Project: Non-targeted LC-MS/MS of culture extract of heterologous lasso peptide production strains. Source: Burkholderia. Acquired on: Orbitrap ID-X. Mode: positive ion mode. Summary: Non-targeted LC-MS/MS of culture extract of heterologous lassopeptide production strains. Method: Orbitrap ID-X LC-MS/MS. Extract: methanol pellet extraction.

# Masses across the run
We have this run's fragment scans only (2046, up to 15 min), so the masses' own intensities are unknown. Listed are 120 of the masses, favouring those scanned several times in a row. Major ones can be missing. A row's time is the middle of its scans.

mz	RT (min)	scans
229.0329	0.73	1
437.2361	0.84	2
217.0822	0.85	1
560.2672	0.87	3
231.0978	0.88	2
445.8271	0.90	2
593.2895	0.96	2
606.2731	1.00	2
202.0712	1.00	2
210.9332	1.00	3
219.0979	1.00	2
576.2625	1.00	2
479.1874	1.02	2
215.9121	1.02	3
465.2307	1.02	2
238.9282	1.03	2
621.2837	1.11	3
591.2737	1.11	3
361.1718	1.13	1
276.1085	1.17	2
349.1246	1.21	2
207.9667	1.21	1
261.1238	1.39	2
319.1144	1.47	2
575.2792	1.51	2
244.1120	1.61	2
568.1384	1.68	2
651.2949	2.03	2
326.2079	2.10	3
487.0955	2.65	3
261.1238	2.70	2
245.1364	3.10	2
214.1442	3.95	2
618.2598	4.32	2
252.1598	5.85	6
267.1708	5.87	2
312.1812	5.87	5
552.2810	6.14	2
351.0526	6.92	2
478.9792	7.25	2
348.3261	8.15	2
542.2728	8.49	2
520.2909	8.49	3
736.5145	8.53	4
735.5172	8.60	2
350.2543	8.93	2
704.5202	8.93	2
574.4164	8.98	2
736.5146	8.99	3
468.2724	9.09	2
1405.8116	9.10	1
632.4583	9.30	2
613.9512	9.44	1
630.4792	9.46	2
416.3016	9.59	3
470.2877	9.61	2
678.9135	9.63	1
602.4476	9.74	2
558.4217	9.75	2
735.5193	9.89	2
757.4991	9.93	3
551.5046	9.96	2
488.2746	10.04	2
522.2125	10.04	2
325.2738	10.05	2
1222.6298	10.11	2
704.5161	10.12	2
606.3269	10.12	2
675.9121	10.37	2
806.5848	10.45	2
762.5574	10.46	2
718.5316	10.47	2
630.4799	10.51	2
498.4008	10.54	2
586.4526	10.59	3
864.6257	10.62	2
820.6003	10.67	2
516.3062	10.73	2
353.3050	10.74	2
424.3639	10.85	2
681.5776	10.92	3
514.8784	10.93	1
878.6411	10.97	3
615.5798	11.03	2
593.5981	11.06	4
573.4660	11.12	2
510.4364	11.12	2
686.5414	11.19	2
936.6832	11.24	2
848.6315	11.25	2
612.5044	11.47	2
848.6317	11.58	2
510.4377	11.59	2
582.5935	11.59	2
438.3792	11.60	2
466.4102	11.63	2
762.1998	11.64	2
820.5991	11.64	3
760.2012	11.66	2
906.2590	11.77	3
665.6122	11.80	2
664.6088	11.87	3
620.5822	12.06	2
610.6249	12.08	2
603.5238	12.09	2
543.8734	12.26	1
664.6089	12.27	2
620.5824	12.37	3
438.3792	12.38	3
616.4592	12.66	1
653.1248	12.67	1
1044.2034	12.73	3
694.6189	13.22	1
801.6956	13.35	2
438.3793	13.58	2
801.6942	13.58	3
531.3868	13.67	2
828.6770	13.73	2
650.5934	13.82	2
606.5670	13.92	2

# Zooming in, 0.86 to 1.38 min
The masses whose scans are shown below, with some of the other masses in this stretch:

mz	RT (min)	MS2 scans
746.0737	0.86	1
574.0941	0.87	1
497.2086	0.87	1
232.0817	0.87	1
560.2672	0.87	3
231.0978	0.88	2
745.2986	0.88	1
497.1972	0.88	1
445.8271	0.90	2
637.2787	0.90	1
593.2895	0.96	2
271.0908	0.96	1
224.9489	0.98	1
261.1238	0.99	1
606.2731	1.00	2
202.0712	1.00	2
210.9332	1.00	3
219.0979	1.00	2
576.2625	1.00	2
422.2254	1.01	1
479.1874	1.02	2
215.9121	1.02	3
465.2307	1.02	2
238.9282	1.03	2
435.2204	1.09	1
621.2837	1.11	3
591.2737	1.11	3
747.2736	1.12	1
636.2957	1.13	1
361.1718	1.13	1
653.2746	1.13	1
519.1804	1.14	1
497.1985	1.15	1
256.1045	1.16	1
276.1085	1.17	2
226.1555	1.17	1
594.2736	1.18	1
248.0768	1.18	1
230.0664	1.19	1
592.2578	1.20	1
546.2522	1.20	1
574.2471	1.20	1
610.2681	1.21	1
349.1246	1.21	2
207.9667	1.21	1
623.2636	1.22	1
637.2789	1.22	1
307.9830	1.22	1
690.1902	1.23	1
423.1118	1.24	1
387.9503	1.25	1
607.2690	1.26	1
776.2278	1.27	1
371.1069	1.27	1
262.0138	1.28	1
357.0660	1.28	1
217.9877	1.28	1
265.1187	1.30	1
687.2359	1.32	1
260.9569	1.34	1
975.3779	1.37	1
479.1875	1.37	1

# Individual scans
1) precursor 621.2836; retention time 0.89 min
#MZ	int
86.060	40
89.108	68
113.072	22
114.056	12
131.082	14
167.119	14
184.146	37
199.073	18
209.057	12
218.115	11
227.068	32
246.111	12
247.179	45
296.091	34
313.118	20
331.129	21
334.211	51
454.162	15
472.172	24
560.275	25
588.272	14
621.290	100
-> Small ions: 113.072 C5H9N2O+, 89.108 C4H13N2+, 86.060 C4H8NO+. Formula: undetermined. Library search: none.

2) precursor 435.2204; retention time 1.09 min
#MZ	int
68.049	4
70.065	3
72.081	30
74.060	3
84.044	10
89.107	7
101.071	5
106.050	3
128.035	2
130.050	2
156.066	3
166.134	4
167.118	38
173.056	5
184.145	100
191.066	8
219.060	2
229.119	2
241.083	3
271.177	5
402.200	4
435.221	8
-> Small ions: 167.118 C9H15N2O+, 101.071 C4H9N2O+, 89.107 C4H13N2+, 84.044 C4H6NO+, 72.081 C4H10N+. Ranked ion formulas (unconfirmed): C16H31N6O8+ 0.16. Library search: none.

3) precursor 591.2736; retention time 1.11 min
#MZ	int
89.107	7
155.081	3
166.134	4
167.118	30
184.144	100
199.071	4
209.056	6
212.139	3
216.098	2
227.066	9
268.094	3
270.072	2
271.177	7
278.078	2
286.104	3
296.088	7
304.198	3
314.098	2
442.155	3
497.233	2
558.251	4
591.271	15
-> Small ions: 167.118 C9H15N2O+, 89.107 C4H13N2+. Formula: undetermined. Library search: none.

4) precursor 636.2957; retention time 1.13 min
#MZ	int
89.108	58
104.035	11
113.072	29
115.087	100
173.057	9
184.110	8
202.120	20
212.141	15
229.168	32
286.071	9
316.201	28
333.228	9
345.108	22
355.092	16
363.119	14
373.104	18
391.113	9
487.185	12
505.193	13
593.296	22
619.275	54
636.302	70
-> Small ions: 113.072 C5H9N2O+, 104.035 C3H6NO3+, 89.108 C4H13N2+. Formula: undetermined. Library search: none.

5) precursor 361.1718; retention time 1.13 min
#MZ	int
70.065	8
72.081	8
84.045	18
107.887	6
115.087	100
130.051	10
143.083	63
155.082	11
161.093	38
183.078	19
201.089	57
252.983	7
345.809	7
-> Tentatively Val-Glu-Asn, CC(C)C(N)C(=O)NC(CCC(=O)O)C(=O)NC(CC(N)=O)C(=O)O or a related isomer (C14H24N4O7, [M+H]+). A better scan would help confirm this. Confidence 0.51.
Peak assignments: 70.065: C4H8N+; 72.081: C4H10N+; 84.045: C4H6NO+; 115.087: C5H11N2O+; 155.082: C7H11N2O2+; 201.089: C11H11N3O+•
Possible structures for C14H24N4O7 [M+H]+ (probability): Val-Glu-Asn, CC(C)C(N)C(=O)NC(CCC(=O)O)C(=O)NC(CC(N)=O)C(=O)O (14%); not listed (86%)

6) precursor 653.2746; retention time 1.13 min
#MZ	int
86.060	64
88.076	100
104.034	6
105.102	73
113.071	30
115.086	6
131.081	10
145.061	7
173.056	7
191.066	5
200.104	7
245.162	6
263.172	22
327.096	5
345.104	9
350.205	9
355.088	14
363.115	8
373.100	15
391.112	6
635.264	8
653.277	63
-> Small ions: 173.056 C6H9N2O4+, 145.061 C5H9N2O3+, 131.081 C5H11N2O2+, 115.086 C5H11N2O+, 113.071 C5H9N2O+, 105.102 C4H13N2O+, 104.034 C3H6NO3+, 88.076 C4H10NO+, 86.060 C4H8NO+. Ranked ion formulas (unconfirmed): C31H45N2O11S+ 0.43. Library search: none.

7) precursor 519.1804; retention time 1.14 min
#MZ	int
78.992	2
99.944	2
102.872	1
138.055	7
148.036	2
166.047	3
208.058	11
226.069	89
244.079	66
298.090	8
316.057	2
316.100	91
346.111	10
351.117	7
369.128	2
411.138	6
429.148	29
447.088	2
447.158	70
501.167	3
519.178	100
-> Likely (NAG)(NAM)-None, CC(=O)NC1C(OC2C(CO)OC(O)C(NC(C)=O)C2OC(C)C(=O)O)OC(CO)C(O)C1O (C19H32N2O13, [M+Na]+). Confidence 0.75. Likely class: Organooxygen compounds.
Peak assignments: 138.055: C7H8NO2+; 208.058: C8H11NNaO4+; 226.069: C8H13NNaO5+; 244.079: C8H15NNaO6+; 298.090: C11H17NNaO7+; 316.100: C11H19NNaO8+; 346.111: C12H21NNaO9+; 351.117: C14H20N2NaO7+; 447.158: C16H28N2NaO11+; 519.178: precursor
Possible structures for C19H32N2O13 [M+Na]+ (probability): (NAG)(NAM)-None, CC(=O)NC1C(OC2C(CO)OC(O)C(NC(C)=O)C2OC(C)C(=O)O)OC(CO)C(O)C1O (75%); CC(=O)NC(C=O)C(OC(C)C(=O)O)C(OC1OC(CO)C(O)C(O)C1NC(C)=O)C(O)CO (10%); beta-MurNAc-(1->4)-GlcpNAc, CC(=O)NC1C(O)OC(CO)C(OC2OC(CO)C(O)C(OC(C)C(=O)O)C2NC(C)=O)C1O (3%); not listed (12%)

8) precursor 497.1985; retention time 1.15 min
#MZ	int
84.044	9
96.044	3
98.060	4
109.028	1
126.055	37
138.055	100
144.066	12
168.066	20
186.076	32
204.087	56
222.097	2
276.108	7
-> Appears at about the same time as scan 7, and the two masses fit one molecule, C19H32N2O13, as [M+Na]+ there and [M+H]+ here. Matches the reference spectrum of (NAG)(NAM)-None. Formula C19H32N2O13, ion [M+H]+, structure OC(=O)C(C)OC1C(NC(C)=O)C(O)OC(CO)C1OC1OC(CO)C(O)C(O)C1NC(C)=O. A positional isomer or stereoisomer could give the same spectrum.
Peak assignments: 84.044: C4H6NO+; 98.060: C5H8NO+; 126.055: C6H8NO2+; 138.055: C7H8NO2+; 144.066: C6H10NO3+; 168.066: C8H10NO3+; 186.076: C8H12NO4+; 204.087: C8H14NO5+ HexNAc oxonium; 276.108: C11H18NO7+

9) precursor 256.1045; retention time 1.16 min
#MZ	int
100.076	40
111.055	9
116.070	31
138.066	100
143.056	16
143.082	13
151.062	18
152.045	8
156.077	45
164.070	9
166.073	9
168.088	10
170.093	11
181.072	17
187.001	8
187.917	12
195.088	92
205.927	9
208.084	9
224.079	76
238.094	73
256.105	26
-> Likely formula C9H13N5O4 ([M+H]+, ion C9H14N5O4+). Confidence 1.00.
Peak assignments: 100.076: C5H10NO+; 111.055: C5H7N2O+; 116.070: C5H10NO2+; 138.066: C6H8N3O+; 143.056: C4H7N4O2+; 143.082: C6H11N2O2+; 151.062: C6H7N4O+; 152.045: C6H6N3O2+; 156.077: C6H10N3O2+; 166.073: C6H8N5O+; 168.088: C6H10N5O+; 170.093: C7H12N3O2+; 181.072: C7H9N4O2+; 195.088: C8H11N4O2+; 224.079: C8H10N5O3+; 238.094: C9H12N5O3+; 256.105: precursor
Possible structures for C9H13N5O4 [M+H]+ (probability): 7,8-Dihydroneopterin, N=c1nc(O)c2c([nH]1)NCC(C(O)C(O)CO)=N2 (14%); not listed (86%)

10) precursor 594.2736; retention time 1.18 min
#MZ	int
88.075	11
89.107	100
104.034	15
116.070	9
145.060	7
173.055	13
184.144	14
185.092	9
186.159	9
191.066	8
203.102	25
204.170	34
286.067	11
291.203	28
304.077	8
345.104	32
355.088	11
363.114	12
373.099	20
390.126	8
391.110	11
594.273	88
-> Small ions: 173.055 C6H9N2O4+, 145.060 C5H9N2O3+, 116.070 C5H10NO2+, 104.034 C3H6NO3+, 89.107 C4H13N2+, 88.075 C4H10NO+. Formula: undetermined. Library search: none.

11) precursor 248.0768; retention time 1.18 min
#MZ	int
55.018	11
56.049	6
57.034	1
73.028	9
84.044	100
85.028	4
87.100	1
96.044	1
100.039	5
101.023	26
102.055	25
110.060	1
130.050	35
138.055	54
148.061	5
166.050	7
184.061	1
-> Tentatively N(2)-Succinylglutamate, O=C(O)CCC(=O)NC(CCC(=O)O)C(=O)O (C9H13NO7, [M+H]+). Confidence 0.64. Likely class: Carboxylic acids and derivatives.
Peak assignments: 55.018: C3H3O+; 56.049: C3H6N+; 73.028: C3H5O2+; 84.044: C4H6NO+; 85.028: C4H5O2+; 100.039: C4H6NO2+; 101.023: C4H5O3+; 102.055: C4H8NO2+; 130.050: C5H8NO3+; 138.055: C7H8NO2+; 148.061: C5H10NO4+; 166.050: C8H8NO3+
Possible structures for C9H13NO7 [M+H]+ (probability): N(2)-Succinylglutamate, O=C(O)CCC(=O)NC(CCC(=O)O)C(=O)O (64%); not listed (36%)

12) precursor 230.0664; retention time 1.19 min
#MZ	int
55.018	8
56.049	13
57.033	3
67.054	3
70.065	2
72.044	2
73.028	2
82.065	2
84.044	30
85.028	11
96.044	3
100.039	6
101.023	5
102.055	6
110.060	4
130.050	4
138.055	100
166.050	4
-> The ion is C9H12NO6+. Confidence 1.00. Likely class: Carboxylic acids and derivatives.
Peak assignments: 55.018: C3H3O+; 56.049: C3H6N+; 84.044: C4H6NO+; 85.028: C4H5O2+; 100.039: C4H6NO2+; 101.023: C4H5O3+; 102.055: C4H8NO2+; 138.055: C7H8NO2+

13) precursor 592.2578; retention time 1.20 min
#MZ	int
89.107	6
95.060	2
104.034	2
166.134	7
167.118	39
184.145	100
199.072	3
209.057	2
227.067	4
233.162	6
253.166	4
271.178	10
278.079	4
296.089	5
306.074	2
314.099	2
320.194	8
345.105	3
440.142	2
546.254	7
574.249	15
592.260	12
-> Small ions: 167.118 C9H15N2O+, 89.107 C4H13N2+. Formula: undetermined. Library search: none.

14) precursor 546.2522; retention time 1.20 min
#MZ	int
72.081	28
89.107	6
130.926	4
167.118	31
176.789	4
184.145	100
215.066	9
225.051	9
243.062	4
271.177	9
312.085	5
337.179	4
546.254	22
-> Small ions: 167.118 C9H15N2O+, 89.107 C4H13N2+, 72.081 C4H10N+. Formula: undetermined. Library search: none.

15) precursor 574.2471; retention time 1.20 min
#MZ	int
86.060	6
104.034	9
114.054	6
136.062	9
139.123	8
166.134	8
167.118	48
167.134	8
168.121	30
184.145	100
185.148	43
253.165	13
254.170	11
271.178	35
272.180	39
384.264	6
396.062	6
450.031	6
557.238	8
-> Small ions: 167.118 C9H15N2O+, 139.123 C8H15N2+, 114.054 C5H8NO2+, 104.034 C3H6NO3+, 86.060 C4H8NO+. Formula: undetermined. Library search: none.

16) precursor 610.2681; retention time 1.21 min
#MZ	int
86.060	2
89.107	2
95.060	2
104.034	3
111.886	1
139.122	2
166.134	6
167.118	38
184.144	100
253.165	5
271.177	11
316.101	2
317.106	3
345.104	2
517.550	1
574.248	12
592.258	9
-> Losses from the precursor: 2 H2O to 574.248. Small ions: 167.118 C9H15N2O+. Ranked ion formulas (unconfirmed): C22H40N7O13+ 0.31. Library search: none.

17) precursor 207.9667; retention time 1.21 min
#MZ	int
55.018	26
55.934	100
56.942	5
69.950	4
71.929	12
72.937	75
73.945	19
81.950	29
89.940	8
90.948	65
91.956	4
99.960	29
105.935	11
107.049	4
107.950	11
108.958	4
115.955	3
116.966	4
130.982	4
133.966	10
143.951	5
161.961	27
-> Likely inorganic or metal-containing ion. Confidence 0.80.

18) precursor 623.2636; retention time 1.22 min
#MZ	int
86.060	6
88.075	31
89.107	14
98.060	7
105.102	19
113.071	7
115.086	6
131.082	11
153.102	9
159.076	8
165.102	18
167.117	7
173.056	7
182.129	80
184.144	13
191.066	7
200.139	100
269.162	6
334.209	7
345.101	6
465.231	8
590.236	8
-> Small ions: 173.056 C6H9N2O4+, 165.102 C9H13N2O+, 159.076 C6H11N2O3+, 153.102 C8H13N2O+, 131.082 C5H11N2O2+, 115.086 C5H11N2O+, 113.071 C5H9N2O+, 105.102 C4H13N2O+, 98.060 C5H8NO+, 89.107 C4H13N2+, 88.075 C4H10NO+, 86.060 C4H8NO+. Ranked ion formulas (unconfirmed): C22H39N8O13+ 0.14. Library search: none.

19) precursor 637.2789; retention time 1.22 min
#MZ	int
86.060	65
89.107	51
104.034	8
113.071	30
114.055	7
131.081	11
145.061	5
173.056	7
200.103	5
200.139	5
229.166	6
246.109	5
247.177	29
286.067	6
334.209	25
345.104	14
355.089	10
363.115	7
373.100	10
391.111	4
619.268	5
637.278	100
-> Tentatively Malleobactin A, NCCCCNC(=O)C(CCCN(O)C=O)NC(=O)C(CO)NC(=O)C(NC(=O)C(CCC[N+](=O)[O-])NC=O)C(O)C(=O)O or a related isomer (C23H40N8O13, [M+H]+). Confidence 0.52. Likely class: Carboxylic acids and derivatives.
Peak assignments: 86.060: C4H8NO+; 89.107: C4H13N2+; 104.034: C3H6NO3+; 113.071: C5H9N2O+; 114.055: C5H8NO2+; 131.081: C5H11N2O2+; 145.061: C5H9N2O3+; 173.056: C6H9N2O4+; 200.103: C8H14N3O3+; 200.139: C9H18N3O2+; 229.166: C10H21N4O2+; 247.177: C10H23N4O3+; 334.209: C13H28N5O5+; 363.115: C12H19N4O9+; 373.100: C13H17N4O9+; 619.268: C23H39N8O12+; 637.278: precursor
Possible structures for C23H40N8O13 [M+H]+ (probability): Malleobactin A, NCCCCNC(=O)C(CCCN(O)C=O)NC(=O)C(CO)NC(=O)C(NC(=O)C(CCC[N+](=O)[O-])NC=O)C(O)C(=O)O (37%); not listed (63%)

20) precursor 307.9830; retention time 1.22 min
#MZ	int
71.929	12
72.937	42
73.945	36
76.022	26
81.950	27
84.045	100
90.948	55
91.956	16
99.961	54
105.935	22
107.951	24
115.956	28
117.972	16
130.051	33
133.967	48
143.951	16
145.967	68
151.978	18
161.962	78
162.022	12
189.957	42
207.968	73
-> Likely inorganic or metal-containing ion. Confidence 0.65.

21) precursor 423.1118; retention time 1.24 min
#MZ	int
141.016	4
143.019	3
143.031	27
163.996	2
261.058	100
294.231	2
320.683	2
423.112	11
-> Likely formula C14H24O13 ([M+Na]+, ion C14H24NaO13+). Confidence 0.95.
Peak assignments: 141.016: C4H6NaO4+; 143.031: C4H8NaO4+; 261.058: C8H14NaO8+; 423.112: precursor

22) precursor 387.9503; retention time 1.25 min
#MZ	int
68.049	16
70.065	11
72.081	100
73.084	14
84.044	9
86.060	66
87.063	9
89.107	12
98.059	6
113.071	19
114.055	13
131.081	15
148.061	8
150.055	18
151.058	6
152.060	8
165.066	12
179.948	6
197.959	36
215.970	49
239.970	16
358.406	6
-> Small ions: 148.061 C5H10NO4+, 131.081 C5H11N2O2+, 114.055 C5H8NO2+, 113.071 C5H9N2O+, 89.107 C4H13N2+, 86.060 C4H8NO+, 84.044 C4H6NO+, 72.081 C4H10N+, 70.065 C4H8N+, 68.049 C4H6N+. Formula: undetermined. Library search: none.

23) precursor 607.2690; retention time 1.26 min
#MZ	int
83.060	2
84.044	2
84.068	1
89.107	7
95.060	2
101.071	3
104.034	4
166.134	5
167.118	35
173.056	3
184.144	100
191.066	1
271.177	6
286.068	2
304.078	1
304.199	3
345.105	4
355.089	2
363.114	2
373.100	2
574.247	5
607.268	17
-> Small ions: 167.118 C9H15N2O+, 89.107 C4H13N2+. Formula: undetermined. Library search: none.

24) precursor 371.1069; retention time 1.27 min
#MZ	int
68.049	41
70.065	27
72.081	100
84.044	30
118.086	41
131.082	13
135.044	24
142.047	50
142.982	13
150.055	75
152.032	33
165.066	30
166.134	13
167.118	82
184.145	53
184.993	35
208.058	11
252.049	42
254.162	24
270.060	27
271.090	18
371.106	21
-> Likely formula C13H20N2O9 ([M+Na]+, ion C13H20N2NaO9+). Confidence 0.92. Likely class: Carboxylic acids and derivatives. Another ion of the same compound would help confirm this.
Peak assignments: 68.049: C4H6N+; 70.065: C4H8N+; 72.081: C4H10N+; 84.044: C4H6NO+; 118.086: C5H12NO2+; 131.082: C5H11N2O2+; 135.044: C8H7O2+; 142.047: C4H9NNaO3+; 150.055: C8H8NO2+; 152.032: C5H7NNaO3+; 165.066: C8H9N2O2+; 167.118: C9H15N2O+; 208.058: C8H11NNaO4+; 252.049: C9H11NNaO6+; 271.090: C9H16N2NaO6+; 371.106: precursor

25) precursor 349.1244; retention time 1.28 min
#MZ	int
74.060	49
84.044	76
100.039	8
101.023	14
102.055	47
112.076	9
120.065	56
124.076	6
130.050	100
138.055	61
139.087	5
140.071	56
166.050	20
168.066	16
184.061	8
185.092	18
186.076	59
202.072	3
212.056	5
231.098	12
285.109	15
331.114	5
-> Elutes with scan 24, and together they fit one molecule, C13H20N2O9, as [M+Na]+ there and [M+H]+ here. So this ion is probably C13H21N2O9+.
Peak assignments: 74.060: C3H8NO+; 84.044: C4H6NO+; 100.039: C4H6NO2+; 101.023: C4H5O3+; 102.055: C4H8NO2+; 112.076: C6H10NO+; 120.065: C4H10NO3+; 124.076: C7H10NO+; 130.050: C5H8NO3+; 138.055: C7H8NO2+; 139.087: C7H11N2O+; 140.071: C7H10NO2+; 166.050: C8H8NO3+; 168.066: C8H10NO3+; 184.061: C8H10NO4+; 185.092: C8H13N2O3+; 186.076: C8H12NO4+; 212.056: C9H10NO5+; 231.098: C9H15N2O5+; 285.109: C12H17N2O6+; 331.114: C13H19N2O8+
Possible structures for C13H20N2O9 [M+H]+ (probability): CC(O)C(NC(=O)CCC(NC(=O)CCC(=O)O)C(=O)O)C(=O)O (in silico) (16%); not listed (84%)

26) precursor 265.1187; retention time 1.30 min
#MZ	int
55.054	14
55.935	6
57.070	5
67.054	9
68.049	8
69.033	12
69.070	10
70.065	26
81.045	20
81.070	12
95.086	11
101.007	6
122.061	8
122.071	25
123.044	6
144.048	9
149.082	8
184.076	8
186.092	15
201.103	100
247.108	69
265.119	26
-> The ion is C13H17N2O4+. Confidence 0.92.
Peak assignments: 55.054: C4H7+; 57.070: C4H9+; 67.054: C5H7+; 68.049: C4H6N+; 69.033: C4H5O+; 69.070: C5H9+; 70.065: C4H8N+; 81.045: C4H5N2+; 81.070: C6H9+; 95.086: C7H11+; 122.061: C7H8NO+; 123.044: C7H7O2+; 184.076: C12H10NO+; 186.092: C12H12NO+; 201.103: C12H13N2O+; 247.108: C13H15N2O3+; 265.119: precursor

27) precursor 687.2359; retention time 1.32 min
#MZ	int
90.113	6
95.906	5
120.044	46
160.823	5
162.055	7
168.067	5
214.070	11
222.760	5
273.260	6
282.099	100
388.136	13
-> Ranked ion formulas (unconfirmed): C35H38F3N2O7S+ 0.38. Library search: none.

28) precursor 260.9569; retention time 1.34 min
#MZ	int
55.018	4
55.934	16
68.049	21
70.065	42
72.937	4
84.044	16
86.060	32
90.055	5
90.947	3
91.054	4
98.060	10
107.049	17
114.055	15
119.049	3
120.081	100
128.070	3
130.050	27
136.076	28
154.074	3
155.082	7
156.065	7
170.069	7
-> Formula: undetermined. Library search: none.

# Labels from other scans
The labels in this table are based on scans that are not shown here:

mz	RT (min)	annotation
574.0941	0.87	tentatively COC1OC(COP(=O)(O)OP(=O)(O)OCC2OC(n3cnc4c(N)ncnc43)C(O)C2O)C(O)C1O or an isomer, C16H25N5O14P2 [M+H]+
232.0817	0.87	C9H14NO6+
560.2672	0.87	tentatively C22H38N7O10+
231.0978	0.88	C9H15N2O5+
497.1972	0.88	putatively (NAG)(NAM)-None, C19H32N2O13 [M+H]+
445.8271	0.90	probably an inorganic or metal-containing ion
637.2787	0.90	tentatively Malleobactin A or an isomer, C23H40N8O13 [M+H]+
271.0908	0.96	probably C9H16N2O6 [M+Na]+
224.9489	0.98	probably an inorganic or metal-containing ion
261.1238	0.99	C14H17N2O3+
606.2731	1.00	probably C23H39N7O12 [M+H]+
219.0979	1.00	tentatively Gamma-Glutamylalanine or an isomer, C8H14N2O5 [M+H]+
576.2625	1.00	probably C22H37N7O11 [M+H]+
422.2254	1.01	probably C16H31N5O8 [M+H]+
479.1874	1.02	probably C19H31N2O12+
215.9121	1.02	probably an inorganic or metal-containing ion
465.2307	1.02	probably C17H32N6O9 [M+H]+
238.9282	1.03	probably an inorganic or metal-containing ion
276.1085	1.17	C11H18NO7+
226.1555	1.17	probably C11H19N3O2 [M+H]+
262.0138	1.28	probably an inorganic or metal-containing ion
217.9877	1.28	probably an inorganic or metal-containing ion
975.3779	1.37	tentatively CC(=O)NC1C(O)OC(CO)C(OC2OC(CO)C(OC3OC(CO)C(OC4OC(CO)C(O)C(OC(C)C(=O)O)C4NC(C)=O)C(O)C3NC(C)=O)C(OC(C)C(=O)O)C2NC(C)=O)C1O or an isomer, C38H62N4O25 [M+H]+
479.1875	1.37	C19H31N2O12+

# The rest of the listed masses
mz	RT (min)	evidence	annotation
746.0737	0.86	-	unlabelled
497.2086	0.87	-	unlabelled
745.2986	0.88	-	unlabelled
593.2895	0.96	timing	probably [M+NH4]+ of the molecule that gives 576.2625 (C22H37N7O11)
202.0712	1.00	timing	probably [M+H-NH3]+ of the molecule that gives 219.0979 (tentatively Gamma-Glutamylalanine or an isomer)
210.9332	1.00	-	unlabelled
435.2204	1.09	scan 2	unlabelled
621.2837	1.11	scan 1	unlabelled
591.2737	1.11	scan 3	unlabelled
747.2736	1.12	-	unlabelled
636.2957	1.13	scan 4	unlabelled
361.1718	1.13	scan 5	tentatively Val-Glu-Asn or an isomer, C14H24N4O7 [M+H]+
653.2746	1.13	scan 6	unlabelled
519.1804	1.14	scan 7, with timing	probably [M+Na]+ of the molecule that gives 497.1985 (putatively (NAG)(NAM)-None)
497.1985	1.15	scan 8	putatively (NAG)(NAM)-None, C19H32N2O13 [M+H]+
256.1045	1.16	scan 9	probably C9H13N5O4 [M+H]+
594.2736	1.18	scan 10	unlabelled
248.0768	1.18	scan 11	tentatively N(2)-Succinylglutamate, C9H13NO7 [M+H]+
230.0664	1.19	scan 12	C9H12NO6+
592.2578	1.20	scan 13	unlabelled
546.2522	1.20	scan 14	unlabelled
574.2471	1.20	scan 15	unlabelled
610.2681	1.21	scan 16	unlabelled
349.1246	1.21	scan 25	probably C13H20N2O9 [M+H]+
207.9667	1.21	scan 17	probably an inorganic or metal-containing ion
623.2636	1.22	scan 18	unlabelled
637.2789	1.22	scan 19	tentatively Malleobactin A or an isomer, C23H40N8O13 [M+H]+
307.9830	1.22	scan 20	probably an inorganic or metal-containing ion
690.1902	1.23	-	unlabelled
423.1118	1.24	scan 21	probably C14H24O13 [M+Na]+
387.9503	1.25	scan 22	unlabelled
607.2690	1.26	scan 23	unlabelled
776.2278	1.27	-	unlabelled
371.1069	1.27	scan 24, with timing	probably [M+Na]+ of the molecule that gives 349.1246 (C13H20N2O9)
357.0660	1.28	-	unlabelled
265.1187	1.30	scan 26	C13H17N2O4+
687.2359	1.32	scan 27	unlabelled
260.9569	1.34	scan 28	unlabelled

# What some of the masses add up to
- At 1.00 min, 2 masses probably come from one molecule, tentatively Gamma-Glutamylalanine or an isomer (C8H14N2O5): 219.0979 [M+H]+ and 202.0712 [M+H-NH3]+.
- At 1.00 min, 2 masses probably come from one molecule, C22H37N7O11: 576.2625 [M+H]+ and 593.2895 [M+NH4]+.
- At 1.15 min, 2 masses probably come from one molecule, putatively (NAG)(NAM)-None (C19H32N2O13): 497.1985 [M+H]+ and 519.1804 [M+Na]+.
- At 1.21 min, 2 masses probably come from one molecule, C13H20N2O9: 349.1246 [M+H]+ and 371.1069 [M+Na]+.